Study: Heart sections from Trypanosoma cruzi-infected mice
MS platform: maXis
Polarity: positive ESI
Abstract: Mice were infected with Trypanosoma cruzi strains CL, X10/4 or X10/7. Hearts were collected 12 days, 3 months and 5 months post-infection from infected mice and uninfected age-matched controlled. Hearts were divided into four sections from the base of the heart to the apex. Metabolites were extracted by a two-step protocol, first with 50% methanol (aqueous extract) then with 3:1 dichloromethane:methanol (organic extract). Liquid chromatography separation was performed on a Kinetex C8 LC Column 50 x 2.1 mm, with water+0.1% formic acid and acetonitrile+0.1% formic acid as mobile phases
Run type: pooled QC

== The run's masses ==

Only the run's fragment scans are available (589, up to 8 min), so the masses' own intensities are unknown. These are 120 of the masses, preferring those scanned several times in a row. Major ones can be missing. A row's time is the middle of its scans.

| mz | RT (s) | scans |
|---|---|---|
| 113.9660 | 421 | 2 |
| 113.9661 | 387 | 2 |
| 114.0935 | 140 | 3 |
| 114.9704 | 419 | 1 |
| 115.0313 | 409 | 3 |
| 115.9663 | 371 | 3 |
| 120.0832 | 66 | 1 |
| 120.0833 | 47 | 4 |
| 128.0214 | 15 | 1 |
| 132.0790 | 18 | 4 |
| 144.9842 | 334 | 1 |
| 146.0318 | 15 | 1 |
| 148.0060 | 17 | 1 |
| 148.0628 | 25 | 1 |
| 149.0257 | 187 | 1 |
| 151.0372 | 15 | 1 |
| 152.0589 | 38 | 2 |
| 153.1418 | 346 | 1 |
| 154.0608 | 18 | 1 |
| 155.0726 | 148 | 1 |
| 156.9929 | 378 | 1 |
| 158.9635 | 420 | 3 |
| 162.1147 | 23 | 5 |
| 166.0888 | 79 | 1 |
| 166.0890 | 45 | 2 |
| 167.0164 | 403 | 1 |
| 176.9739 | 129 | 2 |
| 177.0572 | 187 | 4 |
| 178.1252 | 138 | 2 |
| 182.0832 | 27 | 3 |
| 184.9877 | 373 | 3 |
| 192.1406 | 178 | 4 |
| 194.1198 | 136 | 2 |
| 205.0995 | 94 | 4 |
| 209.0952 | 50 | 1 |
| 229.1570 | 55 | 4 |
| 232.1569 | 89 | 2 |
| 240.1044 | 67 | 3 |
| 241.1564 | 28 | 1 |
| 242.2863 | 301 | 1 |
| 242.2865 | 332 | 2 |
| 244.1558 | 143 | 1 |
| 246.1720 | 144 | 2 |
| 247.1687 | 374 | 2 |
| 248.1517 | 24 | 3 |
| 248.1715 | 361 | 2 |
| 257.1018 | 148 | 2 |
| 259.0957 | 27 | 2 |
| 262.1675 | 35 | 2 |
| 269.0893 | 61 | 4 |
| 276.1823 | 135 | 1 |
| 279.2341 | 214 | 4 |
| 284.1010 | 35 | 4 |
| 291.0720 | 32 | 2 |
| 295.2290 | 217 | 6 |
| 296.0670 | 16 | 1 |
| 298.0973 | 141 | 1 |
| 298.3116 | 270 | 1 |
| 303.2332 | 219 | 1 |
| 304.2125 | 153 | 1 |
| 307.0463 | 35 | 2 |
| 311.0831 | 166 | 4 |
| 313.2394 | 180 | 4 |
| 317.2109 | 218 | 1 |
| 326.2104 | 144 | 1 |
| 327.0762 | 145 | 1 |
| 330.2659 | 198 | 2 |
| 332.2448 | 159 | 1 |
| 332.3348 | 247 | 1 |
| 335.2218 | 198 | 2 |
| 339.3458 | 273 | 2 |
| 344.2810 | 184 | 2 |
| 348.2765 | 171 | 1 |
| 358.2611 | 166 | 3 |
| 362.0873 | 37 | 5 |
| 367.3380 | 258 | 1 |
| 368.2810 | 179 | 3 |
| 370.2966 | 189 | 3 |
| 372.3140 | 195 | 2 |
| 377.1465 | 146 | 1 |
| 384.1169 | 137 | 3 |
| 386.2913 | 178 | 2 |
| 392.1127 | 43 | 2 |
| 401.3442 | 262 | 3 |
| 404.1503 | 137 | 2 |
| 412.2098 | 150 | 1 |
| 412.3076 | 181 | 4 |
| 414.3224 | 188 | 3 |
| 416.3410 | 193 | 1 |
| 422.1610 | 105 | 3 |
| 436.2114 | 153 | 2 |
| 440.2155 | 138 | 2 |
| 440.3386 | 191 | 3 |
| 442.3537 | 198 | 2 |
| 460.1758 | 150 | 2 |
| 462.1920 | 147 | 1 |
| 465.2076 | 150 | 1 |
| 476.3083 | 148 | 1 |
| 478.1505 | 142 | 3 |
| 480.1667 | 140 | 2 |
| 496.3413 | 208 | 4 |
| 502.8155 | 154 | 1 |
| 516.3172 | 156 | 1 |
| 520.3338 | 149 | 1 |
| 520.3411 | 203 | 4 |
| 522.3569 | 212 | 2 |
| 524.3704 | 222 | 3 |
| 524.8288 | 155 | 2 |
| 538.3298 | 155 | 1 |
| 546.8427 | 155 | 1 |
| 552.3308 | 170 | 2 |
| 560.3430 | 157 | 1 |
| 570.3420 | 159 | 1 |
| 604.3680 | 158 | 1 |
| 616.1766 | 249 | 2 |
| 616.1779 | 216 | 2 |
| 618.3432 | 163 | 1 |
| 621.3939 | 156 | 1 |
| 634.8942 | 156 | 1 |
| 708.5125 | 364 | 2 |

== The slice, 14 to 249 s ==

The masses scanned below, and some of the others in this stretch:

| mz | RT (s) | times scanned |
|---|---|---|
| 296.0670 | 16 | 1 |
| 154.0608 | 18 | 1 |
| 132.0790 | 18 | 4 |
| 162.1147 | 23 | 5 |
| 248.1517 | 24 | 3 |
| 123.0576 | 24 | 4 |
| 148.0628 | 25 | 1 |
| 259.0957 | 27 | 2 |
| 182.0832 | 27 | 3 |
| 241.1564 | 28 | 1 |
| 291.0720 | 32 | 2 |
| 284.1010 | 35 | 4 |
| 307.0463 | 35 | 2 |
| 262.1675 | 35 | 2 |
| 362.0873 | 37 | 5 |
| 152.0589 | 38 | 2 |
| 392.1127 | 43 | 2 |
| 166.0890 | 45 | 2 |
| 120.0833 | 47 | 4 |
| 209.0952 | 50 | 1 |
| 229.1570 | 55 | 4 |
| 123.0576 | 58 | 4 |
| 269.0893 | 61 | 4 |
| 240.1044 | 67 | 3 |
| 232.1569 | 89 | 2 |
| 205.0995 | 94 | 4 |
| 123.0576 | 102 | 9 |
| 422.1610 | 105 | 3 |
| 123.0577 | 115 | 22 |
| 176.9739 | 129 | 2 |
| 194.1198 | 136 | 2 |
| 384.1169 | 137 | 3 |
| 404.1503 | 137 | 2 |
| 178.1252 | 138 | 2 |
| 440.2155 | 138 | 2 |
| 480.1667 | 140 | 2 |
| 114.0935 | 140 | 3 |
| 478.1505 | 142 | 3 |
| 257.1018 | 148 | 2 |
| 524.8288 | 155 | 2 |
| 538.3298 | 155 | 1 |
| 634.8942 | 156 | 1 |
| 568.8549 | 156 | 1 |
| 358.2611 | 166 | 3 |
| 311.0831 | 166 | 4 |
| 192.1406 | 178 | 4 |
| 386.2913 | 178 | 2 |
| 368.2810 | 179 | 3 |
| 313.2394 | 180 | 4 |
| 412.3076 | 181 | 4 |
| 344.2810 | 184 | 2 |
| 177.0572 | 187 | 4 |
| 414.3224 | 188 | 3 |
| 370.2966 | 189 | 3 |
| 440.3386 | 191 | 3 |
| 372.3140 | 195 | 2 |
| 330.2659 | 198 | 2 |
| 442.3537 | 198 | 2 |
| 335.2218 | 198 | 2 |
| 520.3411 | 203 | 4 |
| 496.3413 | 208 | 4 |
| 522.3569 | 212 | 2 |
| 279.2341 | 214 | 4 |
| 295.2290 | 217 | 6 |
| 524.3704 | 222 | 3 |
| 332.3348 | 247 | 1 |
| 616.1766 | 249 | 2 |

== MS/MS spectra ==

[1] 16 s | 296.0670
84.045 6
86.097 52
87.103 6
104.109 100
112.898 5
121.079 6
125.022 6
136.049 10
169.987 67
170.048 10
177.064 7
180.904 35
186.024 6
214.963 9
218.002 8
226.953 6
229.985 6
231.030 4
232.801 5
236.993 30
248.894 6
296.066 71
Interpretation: [M+K]+ of C8H20NO6P, probably Glycero-3-phosphocholine, C[N+](C)(C)CCOP(=O)([O-])OCC(O)CO. A better scan would help confirm this.
Possible structures for C8H20NO6P [M+K]+ (probability): Glycero-3-phosphocholine, C[N+](C)(C)CCOP(=O)([O-])OCC(O)CO: 77% | not listed: 23%
Annotated peaks: 296.066 = C8H20KNO6P+ precursor | 236.993 = C5H11KO6P+ (*CCOP(=O)([O-])OCC(O)CO) | 125.022 = C6H5O3+ | 104.109 = C5H14NO+ choline | 86.097 = C5H12N+ | 84.045 = C4H6NO+

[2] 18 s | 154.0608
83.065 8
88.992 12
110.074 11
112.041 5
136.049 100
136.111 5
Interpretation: C6H8N3O2+; most likely C6H7N3O2 as [M+H]+. No structure assigned. A better scan would help confirm this.
Annotated peaks: 136.049 = C6H6N3O+ loss of H2O | 112.041 = C5H6NO2+ loss of CH2N2

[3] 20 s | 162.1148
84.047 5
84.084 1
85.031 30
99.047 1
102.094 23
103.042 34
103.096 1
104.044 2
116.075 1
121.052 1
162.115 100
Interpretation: Mass differences fit C3H9N to 103.042, C2H4O2 to 102.094.

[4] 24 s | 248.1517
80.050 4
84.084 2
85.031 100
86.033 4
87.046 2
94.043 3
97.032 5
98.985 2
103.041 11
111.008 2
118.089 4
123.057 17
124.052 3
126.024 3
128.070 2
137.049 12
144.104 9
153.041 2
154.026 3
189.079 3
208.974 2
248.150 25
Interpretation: Best ion formula, uncertain: C11H22NO5+. A better scan would help confirm this. Much of the strong signal is not assigned to this ion.

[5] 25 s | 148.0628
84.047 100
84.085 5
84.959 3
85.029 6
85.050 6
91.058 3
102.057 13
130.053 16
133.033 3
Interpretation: Mass differences fit H2O to 130.053, CH2O2 to 102.057, CH2O2 + H2O to 84.047.

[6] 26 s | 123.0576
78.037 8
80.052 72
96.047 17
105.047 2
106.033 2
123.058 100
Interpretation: Mass differences fit HCN to 96.047, HNCO to 80.052, CH3NO to 78.037.

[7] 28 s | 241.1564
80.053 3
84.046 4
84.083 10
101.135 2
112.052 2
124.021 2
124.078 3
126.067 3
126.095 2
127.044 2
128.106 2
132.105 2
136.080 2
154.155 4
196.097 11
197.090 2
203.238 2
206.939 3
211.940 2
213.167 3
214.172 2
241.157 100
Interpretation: The ion is C12H21N2O3+. A better scan would help confirm this.

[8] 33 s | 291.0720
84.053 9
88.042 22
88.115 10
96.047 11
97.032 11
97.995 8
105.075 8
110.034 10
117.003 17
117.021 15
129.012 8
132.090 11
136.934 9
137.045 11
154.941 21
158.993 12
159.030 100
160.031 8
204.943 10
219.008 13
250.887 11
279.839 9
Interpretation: [M+Na]+ of C10H12N4O5; best candidate, uncertain: Inosine, O=c1nc[nH]c2c1ncn2C1OC(CO)C(O)C1O. A better scan would help confirm this.
Possible structures for C10H12N4O5 [M+Na]+ (probability): Inosine, O=c1nc[nH]c2c1ncn2C1OC(CO)C(O)C1O: 65% | Allopurinol riboside, OCC1OC(n2ncc3c(O)ncnc32)C(O)C1O: 3% | not listed: 32%
Annotated peaks: 158.993 = C4N4NaO2+ | 110.034 = C4H4N3O+

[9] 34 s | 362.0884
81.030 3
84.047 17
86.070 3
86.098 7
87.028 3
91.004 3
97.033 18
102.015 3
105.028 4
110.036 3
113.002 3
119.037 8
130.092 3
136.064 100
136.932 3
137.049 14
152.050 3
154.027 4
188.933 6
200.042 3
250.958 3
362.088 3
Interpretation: C11H17N5O7P+; most likely C11H16N5O7P as [M+H]+. No structure assigned.
Annotated peaks: 362.088 = C11H17N5O7P+ precursor | 86.098 = C5H12N+

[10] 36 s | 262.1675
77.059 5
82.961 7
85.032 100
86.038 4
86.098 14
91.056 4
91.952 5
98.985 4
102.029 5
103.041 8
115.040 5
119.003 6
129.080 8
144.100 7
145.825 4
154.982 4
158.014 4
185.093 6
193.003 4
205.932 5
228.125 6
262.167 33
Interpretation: The ion is C12H24NO5+. A better scan would help confirm this. Much of the strong signal is not assigned to this ion.

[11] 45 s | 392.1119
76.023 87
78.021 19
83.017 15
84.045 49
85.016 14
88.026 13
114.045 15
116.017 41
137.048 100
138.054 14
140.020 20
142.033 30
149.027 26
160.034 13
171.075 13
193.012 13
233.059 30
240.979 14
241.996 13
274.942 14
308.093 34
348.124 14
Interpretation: Tentative formulas, best first: C14H22N3O8S+, score 0.18. Mass differences fit CO2 to 348.124. Low-mass fragments fit 84.045 C4H6NO+.

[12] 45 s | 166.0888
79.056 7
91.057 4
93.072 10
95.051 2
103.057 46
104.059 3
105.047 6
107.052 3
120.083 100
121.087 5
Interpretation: Tentative formulas, best first: C6H16NO2S+, score 0.22. Mass differences fit CH2O2 to 120.083.

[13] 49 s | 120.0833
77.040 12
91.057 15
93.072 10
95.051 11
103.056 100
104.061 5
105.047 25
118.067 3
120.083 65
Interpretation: Best ion formula, uncertain: C5H14NS+. This spectrum alone may not be enough to confirm it.
Annotated peaks: 120.083 = C5H14NS+ precursor | 103.056 = C5H11S+ loss of NH3 | 91.057 = C4H11S+ loss of CH3N

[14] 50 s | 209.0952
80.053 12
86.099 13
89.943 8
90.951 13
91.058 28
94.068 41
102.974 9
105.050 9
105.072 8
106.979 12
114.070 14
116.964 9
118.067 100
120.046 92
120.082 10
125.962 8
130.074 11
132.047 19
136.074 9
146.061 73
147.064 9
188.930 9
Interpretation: Mass differences fit C5H7NO3 to 80.053.

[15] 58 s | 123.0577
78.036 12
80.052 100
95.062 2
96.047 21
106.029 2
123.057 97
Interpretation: Mass differences fit HCN to 96.047, HNCO to 80.052, CH3NO to 78.036.

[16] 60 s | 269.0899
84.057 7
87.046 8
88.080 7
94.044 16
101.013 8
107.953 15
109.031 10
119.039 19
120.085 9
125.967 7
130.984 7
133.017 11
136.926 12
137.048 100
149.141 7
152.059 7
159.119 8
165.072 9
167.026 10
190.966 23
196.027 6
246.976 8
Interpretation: Best ion formula, uncertain: C10H13N4O5+. Class: Purine nucleosides.
Possible structures for C10H12N4O5 [M+H]+ (probability): Inosine, O=c1nc[nH]c2c1ncn2C1OC(CO)C(O)C1O: 7% | Allopurinol riboside, OCC1OC(n2ncc3c(O)ncnc32)C(O)C1O: 4% | not listed: 89%

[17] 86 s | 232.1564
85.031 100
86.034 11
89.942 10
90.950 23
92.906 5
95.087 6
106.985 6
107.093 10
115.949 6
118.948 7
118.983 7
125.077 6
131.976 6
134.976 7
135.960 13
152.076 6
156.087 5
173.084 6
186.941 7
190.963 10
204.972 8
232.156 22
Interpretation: The ion is C11H22NO4+. A better scan would help confirm this. Much of the strong signal is not assigned to this ion.

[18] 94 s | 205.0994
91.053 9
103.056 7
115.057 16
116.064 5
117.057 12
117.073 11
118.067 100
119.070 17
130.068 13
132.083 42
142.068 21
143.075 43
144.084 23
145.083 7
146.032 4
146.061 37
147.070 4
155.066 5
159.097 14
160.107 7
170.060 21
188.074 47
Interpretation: Best ion formula, uncertain: C11H13N2O2+. A better scan would help confirm this. Much of the strong signal is not assigned to this ion.

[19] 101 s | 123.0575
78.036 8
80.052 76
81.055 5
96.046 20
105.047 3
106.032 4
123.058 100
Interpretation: Mass differences fit HCN to 96.046, HNCO to 80.052, CH3NO to 78.036.

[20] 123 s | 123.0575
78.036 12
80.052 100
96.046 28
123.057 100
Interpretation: Best ion formula, uncertain: C3H11N2OS+. May be an in-source fragment.

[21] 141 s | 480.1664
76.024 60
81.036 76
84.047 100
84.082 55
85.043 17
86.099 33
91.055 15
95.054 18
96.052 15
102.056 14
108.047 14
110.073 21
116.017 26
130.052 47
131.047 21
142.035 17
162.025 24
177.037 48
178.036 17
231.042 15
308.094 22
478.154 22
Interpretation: C18H30N3O10S+; most likely C18H29N3O10S as [M+H]+. No structure assigned. Class: Carboxylic acids and derivatives.
Annotated peaks: 178.036 = C5H8NO6+ | 177.037 = C10H9OS+ | 142.035 = C2H8NO6+ | 116.017 = C4H6NOS+ | 108.047 = C3H10NOS+ | 102.056 = C4H8NO2+ | 91.055 = C7H7+ | 84.082 = C5H10N+

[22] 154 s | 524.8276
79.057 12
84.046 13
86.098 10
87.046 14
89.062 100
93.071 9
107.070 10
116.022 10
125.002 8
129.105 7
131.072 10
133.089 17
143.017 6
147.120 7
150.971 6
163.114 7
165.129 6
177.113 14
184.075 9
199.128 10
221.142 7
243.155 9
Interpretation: Low-mass fragments fit 165.129 C11H17O+, 107.070 C4H11O3+, 93.071 C7H9+, 84.046 C4H6NO+.

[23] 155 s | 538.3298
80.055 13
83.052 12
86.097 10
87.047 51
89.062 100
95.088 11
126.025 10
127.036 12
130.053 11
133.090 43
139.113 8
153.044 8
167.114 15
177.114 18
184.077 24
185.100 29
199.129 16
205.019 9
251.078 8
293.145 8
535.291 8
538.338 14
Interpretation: Low-mass fragments fit 139.113 C9H15O+, 86.097 C5H12N+.

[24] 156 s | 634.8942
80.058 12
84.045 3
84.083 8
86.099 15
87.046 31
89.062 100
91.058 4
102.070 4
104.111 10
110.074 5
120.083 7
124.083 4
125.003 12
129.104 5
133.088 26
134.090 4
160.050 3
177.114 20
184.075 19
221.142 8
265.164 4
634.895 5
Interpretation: Low-mass fragments fit 129.104 C6H13N2O+, 87.046 C4H7O2+.

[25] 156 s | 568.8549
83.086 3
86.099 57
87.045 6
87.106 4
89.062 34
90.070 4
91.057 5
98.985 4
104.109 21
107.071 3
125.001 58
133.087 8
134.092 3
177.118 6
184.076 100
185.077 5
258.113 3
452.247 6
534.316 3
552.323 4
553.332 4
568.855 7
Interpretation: Low-mass fragments fit 104.109 C5H14NO+, 87.045 C4H7O2+.

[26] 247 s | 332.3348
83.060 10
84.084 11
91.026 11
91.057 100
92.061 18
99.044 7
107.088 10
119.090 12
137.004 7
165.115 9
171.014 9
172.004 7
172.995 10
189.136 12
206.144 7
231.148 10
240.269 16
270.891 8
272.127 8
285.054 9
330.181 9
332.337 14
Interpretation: The ion is C23H42N+. A better scan would help confirm this. Much of the strong signal is not assigned to this ion.

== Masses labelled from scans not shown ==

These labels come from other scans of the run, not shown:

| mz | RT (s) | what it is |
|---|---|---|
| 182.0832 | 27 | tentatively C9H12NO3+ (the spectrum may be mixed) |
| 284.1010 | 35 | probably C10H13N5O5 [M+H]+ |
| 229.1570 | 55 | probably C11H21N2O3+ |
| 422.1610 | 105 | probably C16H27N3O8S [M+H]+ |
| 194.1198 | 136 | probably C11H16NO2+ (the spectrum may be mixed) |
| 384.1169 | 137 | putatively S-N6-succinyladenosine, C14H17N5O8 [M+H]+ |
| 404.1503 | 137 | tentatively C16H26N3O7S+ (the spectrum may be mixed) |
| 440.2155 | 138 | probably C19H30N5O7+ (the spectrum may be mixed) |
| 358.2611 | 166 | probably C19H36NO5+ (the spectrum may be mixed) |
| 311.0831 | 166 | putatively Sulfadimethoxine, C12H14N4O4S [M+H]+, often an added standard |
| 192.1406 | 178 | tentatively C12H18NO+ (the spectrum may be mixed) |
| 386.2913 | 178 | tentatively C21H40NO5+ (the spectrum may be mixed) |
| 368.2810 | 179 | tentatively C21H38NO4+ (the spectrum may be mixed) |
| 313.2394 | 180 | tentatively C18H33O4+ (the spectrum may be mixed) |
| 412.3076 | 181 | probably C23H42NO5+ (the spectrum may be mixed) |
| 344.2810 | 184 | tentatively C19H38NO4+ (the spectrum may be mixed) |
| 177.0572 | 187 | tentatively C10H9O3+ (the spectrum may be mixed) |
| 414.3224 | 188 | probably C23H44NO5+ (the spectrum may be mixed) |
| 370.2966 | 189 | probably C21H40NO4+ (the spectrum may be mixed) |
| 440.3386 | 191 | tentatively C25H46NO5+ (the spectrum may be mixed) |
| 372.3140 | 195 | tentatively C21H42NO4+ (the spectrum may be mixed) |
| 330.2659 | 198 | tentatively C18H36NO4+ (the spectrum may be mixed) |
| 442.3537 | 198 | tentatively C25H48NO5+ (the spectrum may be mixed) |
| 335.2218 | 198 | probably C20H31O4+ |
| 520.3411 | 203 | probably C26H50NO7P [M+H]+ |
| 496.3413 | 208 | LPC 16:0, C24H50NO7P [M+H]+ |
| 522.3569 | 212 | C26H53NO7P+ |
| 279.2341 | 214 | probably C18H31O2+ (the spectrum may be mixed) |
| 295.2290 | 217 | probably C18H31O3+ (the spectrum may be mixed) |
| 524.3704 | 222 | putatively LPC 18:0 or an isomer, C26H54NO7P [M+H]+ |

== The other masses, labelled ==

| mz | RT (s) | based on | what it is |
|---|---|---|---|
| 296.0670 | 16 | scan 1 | likely Glycero-3-phosphocholine, C8H20NO6P [M+K]+ |
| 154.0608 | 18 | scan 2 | probably C6H7N3O2 [M+H]+ |
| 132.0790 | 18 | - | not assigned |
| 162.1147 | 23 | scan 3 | not assigned |
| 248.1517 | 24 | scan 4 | tentatively C11H22NO5+ (the spectrum may be mixed) |
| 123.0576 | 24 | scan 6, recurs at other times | not assigned (perhaps background, or a peak's tail) |
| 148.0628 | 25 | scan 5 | not assigned |
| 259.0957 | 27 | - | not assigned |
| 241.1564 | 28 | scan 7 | probably C12H21N2O3+ |
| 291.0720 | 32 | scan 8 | tentatively Inosine, C10H12N4O5 [M+Na]+ |
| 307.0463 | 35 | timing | probably [M+K]+ of the molecule that gives 291.0720 (tentatively Inosine) |
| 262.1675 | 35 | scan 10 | probably C12H24NO5+ (the spectrum may be mixed) |
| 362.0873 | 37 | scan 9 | probably C11H16N5O7P [M+H]+ |
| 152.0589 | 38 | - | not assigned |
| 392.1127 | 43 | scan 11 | not assigned |
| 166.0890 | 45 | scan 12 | not assigned |
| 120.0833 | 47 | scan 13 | tentatively C5H14NS+ |
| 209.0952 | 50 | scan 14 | not assigned |
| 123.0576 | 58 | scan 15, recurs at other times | not assigned (perhaps background, or a peak's tail) |
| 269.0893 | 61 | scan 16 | tentatively C10H13N4O5+ |
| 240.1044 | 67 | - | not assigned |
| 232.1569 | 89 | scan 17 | probably C11H22NO4+ (the spectrum may be mixed) |
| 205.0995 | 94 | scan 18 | tentatively C11H13N2O2+ (the spectrum may be mixed) |
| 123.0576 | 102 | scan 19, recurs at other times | not assigned (perhaps background, or a peak's tail) |
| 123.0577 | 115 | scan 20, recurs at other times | tentatively C3H11N2OS+ (perhaps background, or a peak's tail) |
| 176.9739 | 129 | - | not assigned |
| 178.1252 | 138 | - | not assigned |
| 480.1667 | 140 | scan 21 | probably C18H29N3O10S [M+H]+ |
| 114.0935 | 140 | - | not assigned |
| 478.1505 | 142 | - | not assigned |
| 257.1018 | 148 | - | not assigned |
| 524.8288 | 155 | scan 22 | not assigned |
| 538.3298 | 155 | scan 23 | not assigned |
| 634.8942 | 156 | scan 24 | not assigned |
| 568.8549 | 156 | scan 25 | not assigned |
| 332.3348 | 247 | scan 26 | probably C23H42N+ (the spectrum may be mixed) |
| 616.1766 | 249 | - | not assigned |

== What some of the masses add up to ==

- At 32 s, 2 masses probably come from one molecule, tentatively Inosine (C10H12N4O5): 291.0720 [M+Na]+ and 307.0463 [M+K]+.